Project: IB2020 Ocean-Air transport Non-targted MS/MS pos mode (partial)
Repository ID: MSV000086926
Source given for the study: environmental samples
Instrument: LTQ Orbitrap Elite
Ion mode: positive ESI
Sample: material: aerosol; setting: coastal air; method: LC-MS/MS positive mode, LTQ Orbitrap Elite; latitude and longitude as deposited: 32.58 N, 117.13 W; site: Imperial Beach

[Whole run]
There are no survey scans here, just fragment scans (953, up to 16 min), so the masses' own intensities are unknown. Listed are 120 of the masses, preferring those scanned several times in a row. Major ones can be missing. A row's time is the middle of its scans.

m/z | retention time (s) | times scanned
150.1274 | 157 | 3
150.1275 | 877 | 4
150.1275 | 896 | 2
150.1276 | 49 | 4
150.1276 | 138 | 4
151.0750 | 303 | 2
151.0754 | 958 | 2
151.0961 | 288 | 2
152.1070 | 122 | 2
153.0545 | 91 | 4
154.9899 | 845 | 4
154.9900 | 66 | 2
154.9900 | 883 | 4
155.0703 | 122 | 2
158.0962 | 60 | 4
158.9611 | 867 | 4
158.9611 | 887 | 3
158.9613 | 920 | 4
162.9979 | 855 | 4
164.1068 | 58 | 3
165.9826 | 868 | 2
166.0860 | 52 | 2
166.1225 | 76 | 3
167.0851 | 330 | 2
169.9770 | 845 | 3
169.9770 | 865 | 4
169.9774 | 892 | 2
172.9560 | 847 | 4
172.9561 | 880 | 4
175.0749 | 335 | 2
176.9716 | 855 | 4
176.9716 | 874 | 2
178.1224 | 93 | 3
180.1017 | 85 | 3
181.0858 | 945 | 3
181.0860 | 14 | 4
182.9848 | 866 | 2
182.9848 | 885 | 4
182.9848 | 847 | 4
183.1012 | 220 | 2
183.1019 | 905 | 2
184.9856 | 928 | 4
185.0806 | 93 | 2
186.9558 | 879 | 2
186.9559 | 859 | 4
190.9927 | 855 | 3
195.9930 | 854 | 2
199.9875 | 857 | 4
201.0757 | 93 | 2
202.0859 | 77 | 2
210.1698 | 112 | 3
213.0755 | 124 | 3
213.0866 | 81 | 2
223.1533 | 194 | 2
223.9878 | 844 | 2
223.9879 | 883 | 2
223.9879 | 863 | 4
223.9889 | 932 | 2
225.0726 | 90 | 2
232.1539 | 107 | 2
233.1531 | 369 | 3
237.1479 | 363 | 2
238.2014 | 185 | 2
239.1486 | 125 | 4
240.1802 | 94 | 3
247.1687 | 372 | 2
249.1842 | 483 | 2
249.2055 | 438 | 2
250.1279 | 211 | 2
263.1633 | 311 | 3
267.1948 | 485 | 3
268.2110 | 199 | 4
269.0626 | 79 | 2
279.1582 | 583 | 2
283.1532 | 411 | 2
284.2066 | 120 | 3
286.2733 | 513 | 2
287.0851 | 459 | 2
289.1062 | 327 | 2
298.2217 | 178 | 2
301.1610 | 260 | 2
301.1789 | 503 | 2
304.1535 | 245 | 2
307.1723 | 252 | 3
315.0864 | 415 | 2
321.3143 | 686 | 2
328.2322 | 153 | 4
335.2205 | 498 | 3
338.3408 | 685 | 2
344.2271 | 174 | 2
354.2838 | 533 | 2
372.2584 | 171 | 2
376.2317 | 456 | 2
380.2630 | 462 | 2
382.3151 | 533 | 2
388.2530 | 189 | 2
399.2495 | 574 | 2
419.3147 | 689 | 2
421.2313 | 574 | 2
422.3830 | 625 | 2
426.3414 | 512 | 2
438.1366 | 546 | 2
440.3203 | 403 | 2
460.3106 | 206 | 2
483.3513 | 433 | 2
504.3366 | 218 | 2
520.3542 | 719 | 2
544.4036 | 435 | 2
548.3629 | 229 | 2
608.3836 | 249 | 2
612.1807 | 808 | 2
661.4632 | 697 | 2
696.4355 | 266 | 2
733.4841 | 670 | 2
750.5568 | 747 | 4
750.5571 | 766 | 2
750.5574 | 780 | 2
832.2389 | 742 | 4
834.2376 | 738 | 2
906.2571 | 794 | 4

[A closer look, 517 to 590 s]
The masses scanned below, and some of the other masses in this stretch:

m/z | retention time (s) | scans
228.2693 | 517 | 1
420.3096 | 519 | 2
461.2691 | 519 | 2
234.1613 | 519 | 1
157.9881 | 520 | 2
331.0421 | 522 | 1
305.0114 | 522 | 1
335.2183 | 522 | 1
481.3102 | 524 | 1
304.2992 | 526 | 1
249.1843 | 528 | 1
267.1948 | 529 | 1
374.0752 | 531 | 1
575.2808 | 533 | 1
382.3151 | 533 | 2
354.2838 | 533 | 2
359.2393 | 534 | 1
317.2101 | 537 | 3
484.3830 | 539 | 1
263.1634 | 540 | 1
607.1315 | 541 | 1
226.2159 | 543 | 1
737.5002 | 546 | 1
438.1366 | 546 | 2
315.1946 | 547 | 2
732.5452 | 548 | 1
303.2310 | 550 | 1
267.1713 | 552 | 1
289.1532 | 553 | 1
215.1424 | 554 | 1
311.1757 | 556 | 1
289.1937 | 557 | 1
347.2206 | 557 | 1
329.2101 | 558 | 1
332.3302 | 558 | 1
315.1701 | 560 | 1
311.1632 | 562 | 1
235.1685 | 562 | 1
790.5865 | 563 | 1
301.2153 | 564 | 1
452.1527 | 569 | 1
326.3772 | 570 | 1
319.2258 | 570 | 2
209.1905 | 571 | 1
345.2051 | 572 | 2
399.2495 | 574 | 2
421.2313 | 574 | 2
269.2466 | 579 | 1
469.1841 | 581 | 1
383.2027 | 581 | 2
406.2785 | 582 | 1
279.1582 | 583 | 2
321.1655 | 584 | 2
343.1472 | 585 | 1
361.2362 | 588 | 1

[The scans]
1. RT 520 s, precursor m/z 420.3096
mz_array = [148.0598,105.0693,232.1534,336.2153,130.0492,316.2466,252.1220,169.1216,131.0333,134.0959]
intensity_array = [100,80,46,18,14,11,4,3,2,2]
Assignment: Composition C25H42NO4+; not identified further. Estimated probability 0.92.
Peaks: 105.0693 C8H9+; 130.0492 C5H8NO3+; 148.0598 C5H10NO4+; 232.1534 C11H22NO4+ loss of C14H20; 252.1220 C13H18NO4+ loss of C12H24; 316.2466 C17H34NO4+ loss of C8H8; 336.2153 C19H30NO4+ loss of C6H12

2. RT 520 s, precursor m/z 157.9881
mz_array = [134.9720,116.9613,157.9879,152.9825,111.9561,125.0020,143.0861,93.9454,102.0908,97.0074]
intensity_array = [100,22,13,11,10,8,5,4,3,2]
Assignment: Likely inorganic or metal-containing ion. Estimated probability 0.80.

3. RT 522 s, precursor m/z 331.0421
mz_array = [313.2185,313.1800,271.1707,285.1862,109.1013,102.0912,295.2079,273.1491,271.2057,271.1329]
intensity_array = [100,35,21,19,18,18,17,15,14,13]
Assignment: Small ions: 109.1013 C8H13+, 102.0912 C5H12NO+.

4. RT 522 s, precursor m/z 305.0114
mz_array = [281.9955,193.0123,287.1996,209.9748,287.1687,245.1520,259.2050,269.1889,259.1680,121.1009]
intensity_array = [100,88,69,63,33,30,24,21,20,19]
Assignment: No confident match or formula.

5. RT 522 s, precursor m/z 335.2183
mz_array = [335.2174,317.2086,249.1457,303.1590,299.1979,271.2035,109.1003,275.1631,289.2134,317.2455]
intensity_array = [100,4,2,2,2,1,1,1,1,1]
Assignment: Ion formula probably C18H32NaO4+. Estimated probability 0.80.
Peaks: 109.1003 C8H13+; 249.1457 C13H22NaO3+ loss of C5H10O; 289.2134 C17H30NaO2+ loss of CH2O2; 317.2086 C18H30NaO3+ loss of H2O; 335.2174 C18H32NaO4+ (precursor)

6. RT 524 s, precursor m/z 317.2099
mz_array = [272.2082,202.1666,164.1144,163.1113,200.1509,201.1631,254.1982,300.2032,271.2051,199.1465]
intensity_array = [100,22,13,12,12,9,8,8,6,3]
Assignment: Composition C20H29O3+; not identified further. This scan alone may not settle the call. Much of the strong signal is not assigned to this ion.

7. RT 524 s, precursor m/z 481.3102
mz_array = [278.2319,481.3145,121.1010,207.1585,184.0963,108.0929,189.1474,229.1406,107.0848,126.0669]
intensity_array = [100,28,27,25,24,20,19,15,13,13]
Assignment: Ranked ion formulas (unconfirmed): C22H45N2O9+, score 0.18. Precursor loses C8H13NO5 to 278.2319. Small ions: 121.1010 C9H13+, 107.0848 C8H11+.

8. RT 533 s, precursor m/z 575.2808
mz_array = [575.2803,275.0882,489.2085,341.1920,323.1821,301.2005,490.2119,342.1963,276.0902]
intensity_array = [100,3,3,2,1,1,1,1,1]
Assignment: Likely formula C29H44O10 ([M+Na]+, ion C29H44NaO10+). Estimated probability 0.89.
Peaks: 275.0882 C13H16NaO5+; 301.2005 C16H29O5+; 323.1821 C16H28NaO5+; 341.1920 C16H30NaO6+; 489.2085 C24H34NaO9+ loss of C5H10O; 575.2803 C29H44NaO10+ (precursor)

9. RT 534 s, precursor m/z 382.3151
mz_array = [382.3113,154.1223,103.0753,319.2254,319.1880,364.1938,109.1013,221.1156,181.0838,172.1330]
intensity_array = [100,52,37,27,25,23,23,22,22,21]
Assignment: Small ions: 172.1330 C9H18NO2+, 154.1223 C9H16NO+, 109.1013 C8H13+, 103.0753 C5H11O2+.

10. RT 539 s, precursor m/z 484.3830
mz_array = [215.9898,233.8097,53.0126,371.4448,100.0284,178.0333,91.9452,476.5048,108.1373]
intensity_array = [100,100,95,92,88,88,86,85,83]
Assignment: Composition C24H54NO8+; not identified further. This scan alone may not settle the call.

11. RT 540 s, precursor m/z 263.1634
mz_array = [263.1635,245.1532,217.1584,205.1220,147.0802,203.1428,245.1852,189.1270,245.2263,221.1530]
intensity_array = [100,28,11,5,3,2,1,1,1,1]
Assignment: Composition C16H23O3+; not identified further. Estimated probability 1.00.
Peaks: 147.0802 C10H11O+ loss of C6H12O2; 189.1270 C13H17O+ loss of C3H6O2; 203.1428 C14H19O+ loss of C2H4O2; 205.1220 C13H17O2+ loss of C3H6O; 217.1584 C15H21O+ loss of CH2O2; 245.1532 C16H21O2+ loss of H2O; 263.1635 C16H23O3+ (precursor)

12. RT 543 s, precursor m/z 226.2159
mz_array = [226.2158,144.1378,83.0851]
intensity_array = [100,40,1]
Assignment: Likely formula C14H27NO ([M+H]+, ion C14H28NO+). Estimated probability 0.87.
Peaks: 144.1378 C8H18NO+ loss of C6H10; 226.2158 C14H28NO+ (precursor)

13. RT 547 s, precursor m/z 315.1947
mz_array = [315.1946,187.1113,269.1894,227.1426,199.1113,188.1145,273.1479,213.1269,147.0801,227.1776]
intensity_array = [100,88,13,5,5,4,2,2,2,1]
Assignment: 1,4a-dimethyl-9-oxo-7-propan-2-yl-3,4,10,10a-tetrahydro-2H-phenanthrene-1-carboxylic acid, C20H26O3, [M+H]+, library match (level 2). SMILES CC(C)c1ccc2c(c1)C(=O)CC1C(C)(C(=O)O)CCCC21C Regioisomers cannot be ruled out by MS2.
Peaks: 147.0801 C10H11O+ loss of C10H16O2; 187.1113 C13H15O+ loss of C7H12O2; 199.1113 C14H15O+ loss of C6H12O2; 213.1269 C15H17O+ loss of C5H10O2; 227.1426 C16H19O+ loss of C4H8O2; 269.1894 C19H25O+ loss of CH2O2; 273.1479 C17H21O3+ loss of C3H6; 315.1946 C20H27O3+ (precursor)

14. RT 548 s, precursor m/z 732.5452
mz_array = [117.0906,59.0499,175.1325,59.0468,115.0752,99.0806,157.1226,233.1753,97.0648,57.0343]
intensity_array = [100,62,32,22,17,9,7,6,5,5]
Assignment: Likely PPG (12), CC(O)COC(C)COC(C)COC(C)COC(C)COC(C)COC(C)COC(C)COC(C)COC(C)COC(C)COC(C)CO (C36H74O13, [M+NH4]+). Estimated probability 0.78. Likely class: Organooxygen compounds. This scan alone may not settle the call.
Peaks: 57.0343 C3H5O+; 59.0499 C3H7O+; 97.0648 C6H9O+; 99.0806 C6H11O+; 115.0752 C6H11O2+; 117.0906 C6H13O2+; 157.1226 C9H17O2+; 175.1325 C9H19O3+
Possible structures for C36H74O13 [M+NH4]+ (probability): 0.78 PPG (12), CC(O)COC(C)COC(C)COC(C)COC(C)COC(C)COC(C)COC(C)COC(C)COC(C)COC(C)COC(C)CO; 0.22 something else

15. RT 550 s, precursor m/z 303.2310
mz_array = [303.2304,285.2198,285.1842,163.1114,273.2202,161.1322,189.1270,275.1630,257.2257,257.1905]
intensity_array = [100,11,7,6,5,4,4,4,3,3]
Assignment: Composition C20H31O2+; not identified further. Estimated probability 1.00.
Peaks: 161.1322 C12H17+ loss of C8H14O2; 163.1114 C11H15O+ loss of C9H16O; 189.1270 C13H17O+ loss of C7H14O; 257.2257 C19H29+ loss of CH2O2; 273.2202 C19H29O+ loss of CH2O; 285.2198 C20H29O+ loss of H2O; 303.2304 C20H31O2+ (precursor)

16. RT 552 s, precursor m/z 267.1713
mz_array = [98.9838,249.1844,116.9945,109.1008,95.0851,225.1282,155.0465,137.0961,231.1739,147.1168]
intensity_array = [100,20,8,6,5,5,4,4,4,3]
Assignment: Likely Tributyl phosphate, CCCCOP(=O)(OCCCC)OCCCC (C12H27O4P, [M+H]+). Estimated probability 0.81.
Peaks: 95.0851 C7H11+; 98.9838 H4O4P+ loss of C12H24; 109.1008 C8H13+; 155.0465 C4H12O4P+ loss of C8H16
Possible structures for C12H27O4P [M+H]+ (probability): 0.81 Tributyl phosphate, CCCCOP(=O)(OCCCC)OCCCC; 0.19 something else

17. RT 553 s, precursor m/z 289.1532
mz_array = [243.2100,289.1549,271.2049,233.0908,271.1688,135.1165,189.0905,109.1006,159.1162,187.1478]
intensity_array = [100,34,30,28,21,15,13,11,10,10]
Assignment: Elutes with scan 16, and the two masses fit one molecule, C12H27O4P, as [M+H]+ there and [M+Na]+ here. That would make the ion C12H27NaO4P+.

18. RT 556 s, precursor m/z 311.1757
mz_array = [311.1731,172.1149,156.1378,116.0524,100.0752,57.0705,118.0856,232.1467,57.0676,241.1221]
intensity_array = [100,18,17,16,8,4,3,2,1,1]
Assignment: Small ions: 156.1378 C9H18NO+, 118.0856 C5H12NO2+, 100.0752 C5H10NO+.

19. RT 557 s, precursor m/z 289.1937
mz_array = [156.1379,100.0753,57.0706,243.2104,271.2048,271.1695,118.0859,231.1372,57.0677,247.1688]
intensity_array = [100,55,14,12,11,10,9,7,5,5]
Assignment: Ranked ion formulas (unconfirmed): C14H29N2O2S+, score 0.36. Small ions: 156.1379 C9H18NO+, 118.0859 C5H12NO2+, 100.0753 C5H10NO+.

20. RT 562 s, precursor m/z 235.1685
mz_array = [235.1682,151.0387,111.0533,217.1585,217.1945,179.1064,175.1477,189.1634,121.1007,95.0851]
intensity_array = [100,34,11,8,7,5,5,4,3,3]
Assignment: Likely formula C15H22O2 ([M+H]+, ion C15H23O2+).

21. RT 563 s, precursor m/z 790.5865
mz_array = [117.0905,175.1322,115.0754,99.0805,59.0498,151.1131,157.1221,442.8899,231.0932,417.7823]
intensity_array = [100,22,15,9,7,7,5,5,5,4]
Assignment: Tentatively CC(O)COC(C)COC(C)COC(C)COC(C)COC(C)COC(C)COC(C)COC(C)COC(C)COC(C)COC(C)COC(C)CO (C39H80O14, [M+NH4]+). This scan alone may not settle the call. Estimated probability 0.69.
Peaks: 59.0498 C3H7O+; 99.0805 C6H11O+; 115.0754 C6H11O2+; 117.0905 C6H13O2+; 157.1221 C9H17O2+; 175.1322 C9H19O3+
Possible structures for C39H80O14 [M+NH4]+ (probability): 0.69 CC(O)COC(C)COC(C)COC(C)COC(C)COC(C)COC(C)COC(C)COC(C)COC(C)COC(C)COC(C)COC(C)CO; 0.31 something else

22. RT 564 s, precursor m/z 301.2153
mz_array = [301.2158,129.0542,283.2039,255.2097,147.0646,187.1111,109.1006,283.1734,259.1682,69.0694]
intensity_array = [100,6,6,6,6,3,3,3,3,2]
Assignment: Composition C20H29O2+; not identified further. Estimated probability 0.99.
Peaks: 69.0694 C5H9+; 109.1006 C8H13+ loss of C12H16O2; 187.1111 C13H15O+ loss of C7H14O; 255.2097 C19H27+ loss of CH2O2; 259.1682 C17H23O2+ loss of C3H6; 283.2039 C20H27O+ loss of H2O; 301.2158 C20H29O2+ (precursor)

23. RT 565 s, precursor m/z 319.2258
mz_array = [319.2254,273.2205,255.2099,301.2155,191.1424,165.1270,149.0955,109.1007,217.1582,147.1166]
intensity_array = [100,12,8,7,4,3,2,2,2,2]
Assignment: Likely formula C20H30O3 ([M+H]+, ion C20H31O3+). Estimated probability 0.94.
Peaks: 109.1007 C8H13+; 147.1166 C11H15+ loss of C9H16O3; 149.0955 C10H13O+ loss of C10H18O2; 165.1270 C11H17O+ loss of C9H14O2; 191.1424 C13H19O+ loss of C7H12O2; 217.1582 C15H21O+ loss of C5H10O2; 255.2099 C19H27+ loss of CH2O2 + H2O; 273.2205 C19H29O+ loss of CH2O2; 301.2155 C20H29O2+ loss of H2O; 319.2254 C20H31O3+ (precursor)

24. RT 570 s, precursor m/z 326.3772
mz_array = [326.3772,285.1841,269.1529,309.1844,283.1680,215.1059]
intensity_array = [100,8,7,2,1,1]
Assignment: Ion formula probably C22H48N+.

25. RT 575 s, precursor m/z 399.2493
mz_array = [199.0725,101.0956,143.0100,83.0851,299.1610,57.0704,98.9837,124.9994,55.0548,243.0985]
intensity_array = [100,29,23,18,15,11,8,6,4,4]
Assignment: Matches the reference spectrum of Tri(butoxyethyl)phosphate. Formula C18H39O7P, ion [M+H]+, structure CCCCOCCOP(=O)(OCCOCCCC)OCCOCCCC.
Peaks: 57.0704 C4H9+; 83.0851 C6H11+; 98.9837 H4O4P+; 101.0956 C6H13O+; 124.9994 C2H6O4P+; 143.0100 C2H8O5P+; 199.0725 C6H16O5P+; 243.0985 C8H20O6P+ loss of C10H20O; 299.1610 C12H28O6P+ loss of C6H12O

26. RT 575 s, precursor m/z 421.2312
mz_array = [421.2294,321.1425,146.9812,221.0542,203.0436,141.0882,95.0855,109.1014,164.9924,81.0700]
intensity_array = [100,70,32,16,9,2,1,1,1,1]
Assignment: Appears at about the same time as scan 25, and together they fit one molecule, C18H39O7P, as [M+H]+ there and [M+Na]+ here. The ion is then C18H39NaO7P+.
Peaks: 141.0882 C6H14NaO2+; 146.9812 C2H5NaO4P+; 164.9924 C2H7NaO5P+; 203.0436 C6H13NaO4P+; 221.0542 C6H15NaO5P+; 321.1425 C12H27NaO6P+ loss of C6H12O; 421.2294 C18H39NaO7P+ (precursor)

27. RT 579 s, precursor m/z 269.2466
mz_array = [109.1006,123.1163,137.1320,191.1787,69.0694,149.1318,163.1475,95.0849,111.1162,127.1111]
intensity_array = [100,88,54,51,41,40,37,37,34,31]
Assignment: Likely formula C17H32O2 ([M+H]+, ion C17H33O2+). Estimated probability 0.81.
Peaks: 69.0694 C5H9+; 95.0849 C7H11+ loss of C10H22O2; 109.1006 C8H13+ loss of C9H20O2; 111.1162 C8H15+ loss of C9H18O2; 123.1163 C9H15+ loss of C8H18O2; 127.1111 C8H15O+ loss of C9H18O; 137.1320 C10H17+ loss of C7H16O2; 191.1787 C14H23+
Possible structures for C17H32O2 [M+H]+ (probability): 0.12 CC(O)CC1C(C)(O)CCC2C(C)(C)CCCC21C; 0.03 CC1CC(C)(C)C2CCC(C)(O)C(CCO)C2(C)C1; 0.85 something else

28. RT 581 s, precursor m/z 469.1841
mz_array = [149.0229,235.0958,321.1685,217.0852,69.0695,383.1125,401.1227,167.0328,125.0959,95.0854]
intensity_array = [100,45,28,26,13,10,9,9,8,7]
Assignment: Small ions: 125.0959 C8H13O+, 95.0854 C7H11+, 69.0695 C5H9+.

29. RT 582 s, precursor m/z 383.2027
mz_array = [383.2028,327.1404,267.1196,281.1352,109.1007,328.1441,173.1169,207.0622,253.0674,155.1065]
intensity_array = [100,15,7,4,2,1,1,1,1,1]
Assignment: Likely Tributyl citrate, CCCCOC(=O)CC(O)(CC(=O)OCCCC)C(=O)OCCCC (C18H32O7, [M+Na]+). Estimated probability 0.86.
Peaks: 109.1007 C8H13+; 173.1169 C9H17O3+; 207.0622 C9H12NaO4+ loss of C9H20O3; 267.1196 C12H20NaO5+ loss of C6H12O2; 281.1352 C13H22NaO5+ loss of C5H10O2; 327.1404 C14H24NaO7+ loss of C4H8; 383.2028 C18H32NaO7+ (precursor)
Possible structures for C18H32O7 [M+Na]+ (probability): 0.86 Tributyl citrate, CCCCOC(=O)CC(O)(CC(=O)OCCCC)C(=O)OCCCC; 0.06 tris(2-methylpropyl) 2-hydroxypropane-1,2,3-tricarboxylate, CC(C)COC(=O)CC(O)(CC(=O)OCC(C)C)C(=O)OCC(C)C; 0.08 something else

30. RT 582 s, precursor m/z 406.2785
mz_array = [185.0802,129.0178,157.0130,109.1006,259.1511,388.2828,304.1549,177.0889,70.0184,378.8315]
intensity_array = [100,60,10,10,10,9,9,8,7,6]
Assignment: Small ions: 157.0130 C6H5O5+, 129.0178 C5H5O4+, 109.1006 C8H13+.

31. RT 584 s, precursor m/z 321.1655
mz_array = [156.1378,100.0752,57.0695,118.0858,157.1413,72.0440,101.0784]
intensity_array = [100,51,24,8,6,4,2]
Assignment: Ranked ion formulas (unconfirmed): C13H25N2O7+, score 0.22; C14H29N2O2S2+, score 0.14. Small ions: 156.1378 C9H18NO+, 118.0858 C5H12NO2+, 100.0752 C5H10NO+, 57.0695 C4H9+.

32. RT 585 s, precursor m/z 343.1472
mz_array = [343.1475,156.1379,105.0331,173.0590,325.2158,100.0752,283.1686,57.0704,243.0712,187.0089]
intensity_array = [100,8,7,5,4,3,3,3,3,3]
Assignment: Small ions: 156.1379 C9H18NO+, 100.0752 C5H10NO+.

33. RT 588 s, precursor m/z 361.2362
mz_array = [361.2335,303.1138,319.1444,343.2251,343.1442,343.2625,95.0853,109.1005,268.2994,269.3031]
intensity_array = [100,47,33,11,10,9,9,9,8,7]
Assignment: Precursor loses H2O to 343.2251. Small ions: 109.1005 C8H13+, 95.0853 C7H11+.

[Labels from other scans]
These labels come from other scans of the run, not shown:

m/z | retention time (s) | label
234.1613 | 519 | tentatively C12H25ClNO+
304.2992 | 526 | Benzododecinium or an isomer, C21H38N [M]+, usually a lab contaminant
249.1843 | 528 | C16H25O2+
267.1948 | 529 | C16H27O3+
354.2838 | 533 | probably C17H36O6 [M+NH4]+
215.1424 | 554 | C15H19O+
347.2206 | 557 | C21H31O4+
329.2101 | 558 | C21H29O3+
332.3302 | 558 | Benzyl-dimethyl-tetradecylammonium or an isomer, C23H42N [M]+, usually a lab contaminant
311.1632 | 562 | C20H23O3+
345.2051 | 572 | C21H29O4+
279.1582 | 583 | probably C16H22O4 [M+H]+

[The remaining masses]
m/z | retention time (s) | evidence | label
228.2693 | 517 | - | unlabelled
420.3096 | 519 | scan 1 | C25H42NO4+
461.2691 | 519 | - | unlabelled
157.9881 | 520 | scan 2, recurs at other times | probably an inorganic or metal-containing ion (perhaps background, or a peak's tail)
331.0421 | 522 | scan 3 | unlabelled
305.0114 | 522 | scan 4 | unlabelled
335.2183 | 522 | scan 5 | tentatively C18H32NaO4+
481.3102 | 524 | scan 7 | unlabelled
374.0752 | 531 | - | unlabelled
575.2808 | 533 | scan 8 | probably C29H44O10 [M+Na]+
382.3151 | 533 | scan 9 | unlabelled
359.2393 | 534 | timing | probably [M+Na]+ of the molecule that gives 354.2838 (C17H36O6)
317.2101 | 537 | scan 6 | probably C20H29O3+ (the spectrum may be mixed)
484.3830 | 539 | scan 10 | probably C24H54NO8+
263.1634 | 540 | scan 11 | C16H23O3+
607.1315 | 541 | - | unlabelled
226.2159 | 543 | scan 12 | probably C14H27NO [M+H]+
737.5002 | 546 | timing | probably [M+Na]+ of the molecule that gives 732.5452 (likely PPG (12)), usually a lab contaminant
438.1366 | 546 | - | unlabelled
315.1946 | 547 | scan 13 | putatively 1,4a-dimethyl-9-oxo-7-propan-2-yl-3,4,10,10a-tetrahydro-2H-phenanthrene-1-carboxylic acid, C20H26O3 [M+H]+
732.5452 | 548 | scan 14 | likely PPG (12), C36H74O13 [M+NH4]+, usually a lab contaminant
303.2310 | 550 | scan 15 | C20H31O2+
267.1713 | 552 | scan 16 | likely Tributyl phosphate, C12H27O4P [M+H]+, usually a lab contaminant
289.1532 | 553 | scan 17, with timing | probably [M+Na]+ of the molecule that gives 267.1713 (likely Tributyl phosphate), usually a lab contaminant
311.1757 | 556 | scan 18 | unlabelled
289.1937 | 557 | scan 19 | unlabelled
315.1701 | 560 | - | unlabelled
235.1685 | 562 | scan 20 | probably C15H22O2 [M+H]+
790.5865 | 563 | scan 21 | tentatively CC(O)COC(C)COC(C)COC(C)COC(C)COC(C)COC(C)COC(C)COC(C)COC(C)COC(C)COC(C)COC(C)CO, C39H80O14 [M+NH4]+, usually a lab contaminant
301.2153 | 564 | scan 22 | C20H29O2+
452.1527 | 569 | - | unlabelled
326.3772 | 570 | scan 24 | tentatively C22H48N+
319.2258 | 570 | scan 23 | probably C20H30O3 [M+H]+
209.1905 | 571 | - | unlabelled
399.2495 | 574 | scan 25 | putatively Tri(butoxyethyl)phosphate, C18H39O7P [M+H]+, usually a lab contaminant
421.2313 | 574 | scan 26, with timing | probably [M+Na]+ of the molecule that gives 399.2495 (putatively Tri(butoxyethyl)phosphate), usually a lab contaminant
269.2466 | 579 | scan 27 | probably C17H32O2 [M+H]+
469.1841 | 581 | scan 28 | unlabelled
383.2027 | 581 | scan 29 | likely Tributyl citrate, C18H32O7 [M+Na]+, usually a lab contaminant
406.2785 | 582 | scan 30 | unlabelled
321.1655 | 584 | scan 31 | unlabelled
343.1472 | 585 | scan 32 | unlabelled
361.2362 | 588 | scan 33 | unlabelled

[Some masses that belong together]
- At 533 s, 2 masses probably come from one molecule, C17H36O6: 354.2838 [M+NH4]+ and 359.2393 [M+Na]+.
- At 548 s, 2 masses probably come from one molecule, likely PPG (12) (C36H74O13), usually a lab contaminant: 732.5452 [M+NH4]+ and 737.5002 [M+Na]+.
- At 552 s, 2 masses probably come from one molecule, likely Tributyl phosphate (C12H27O4P), usually a lab contaminant: 267.1713 [M+H]+ and 289.1532 [M+Na]+.
- At 574 s, 2 masses probably come from one molecule, putatively Tri(butoxyethyl)phosphate (C18H39O7P), usually a lab contaminant: 399.2495 [M+H]+ and 421.2313 [M+Na]+.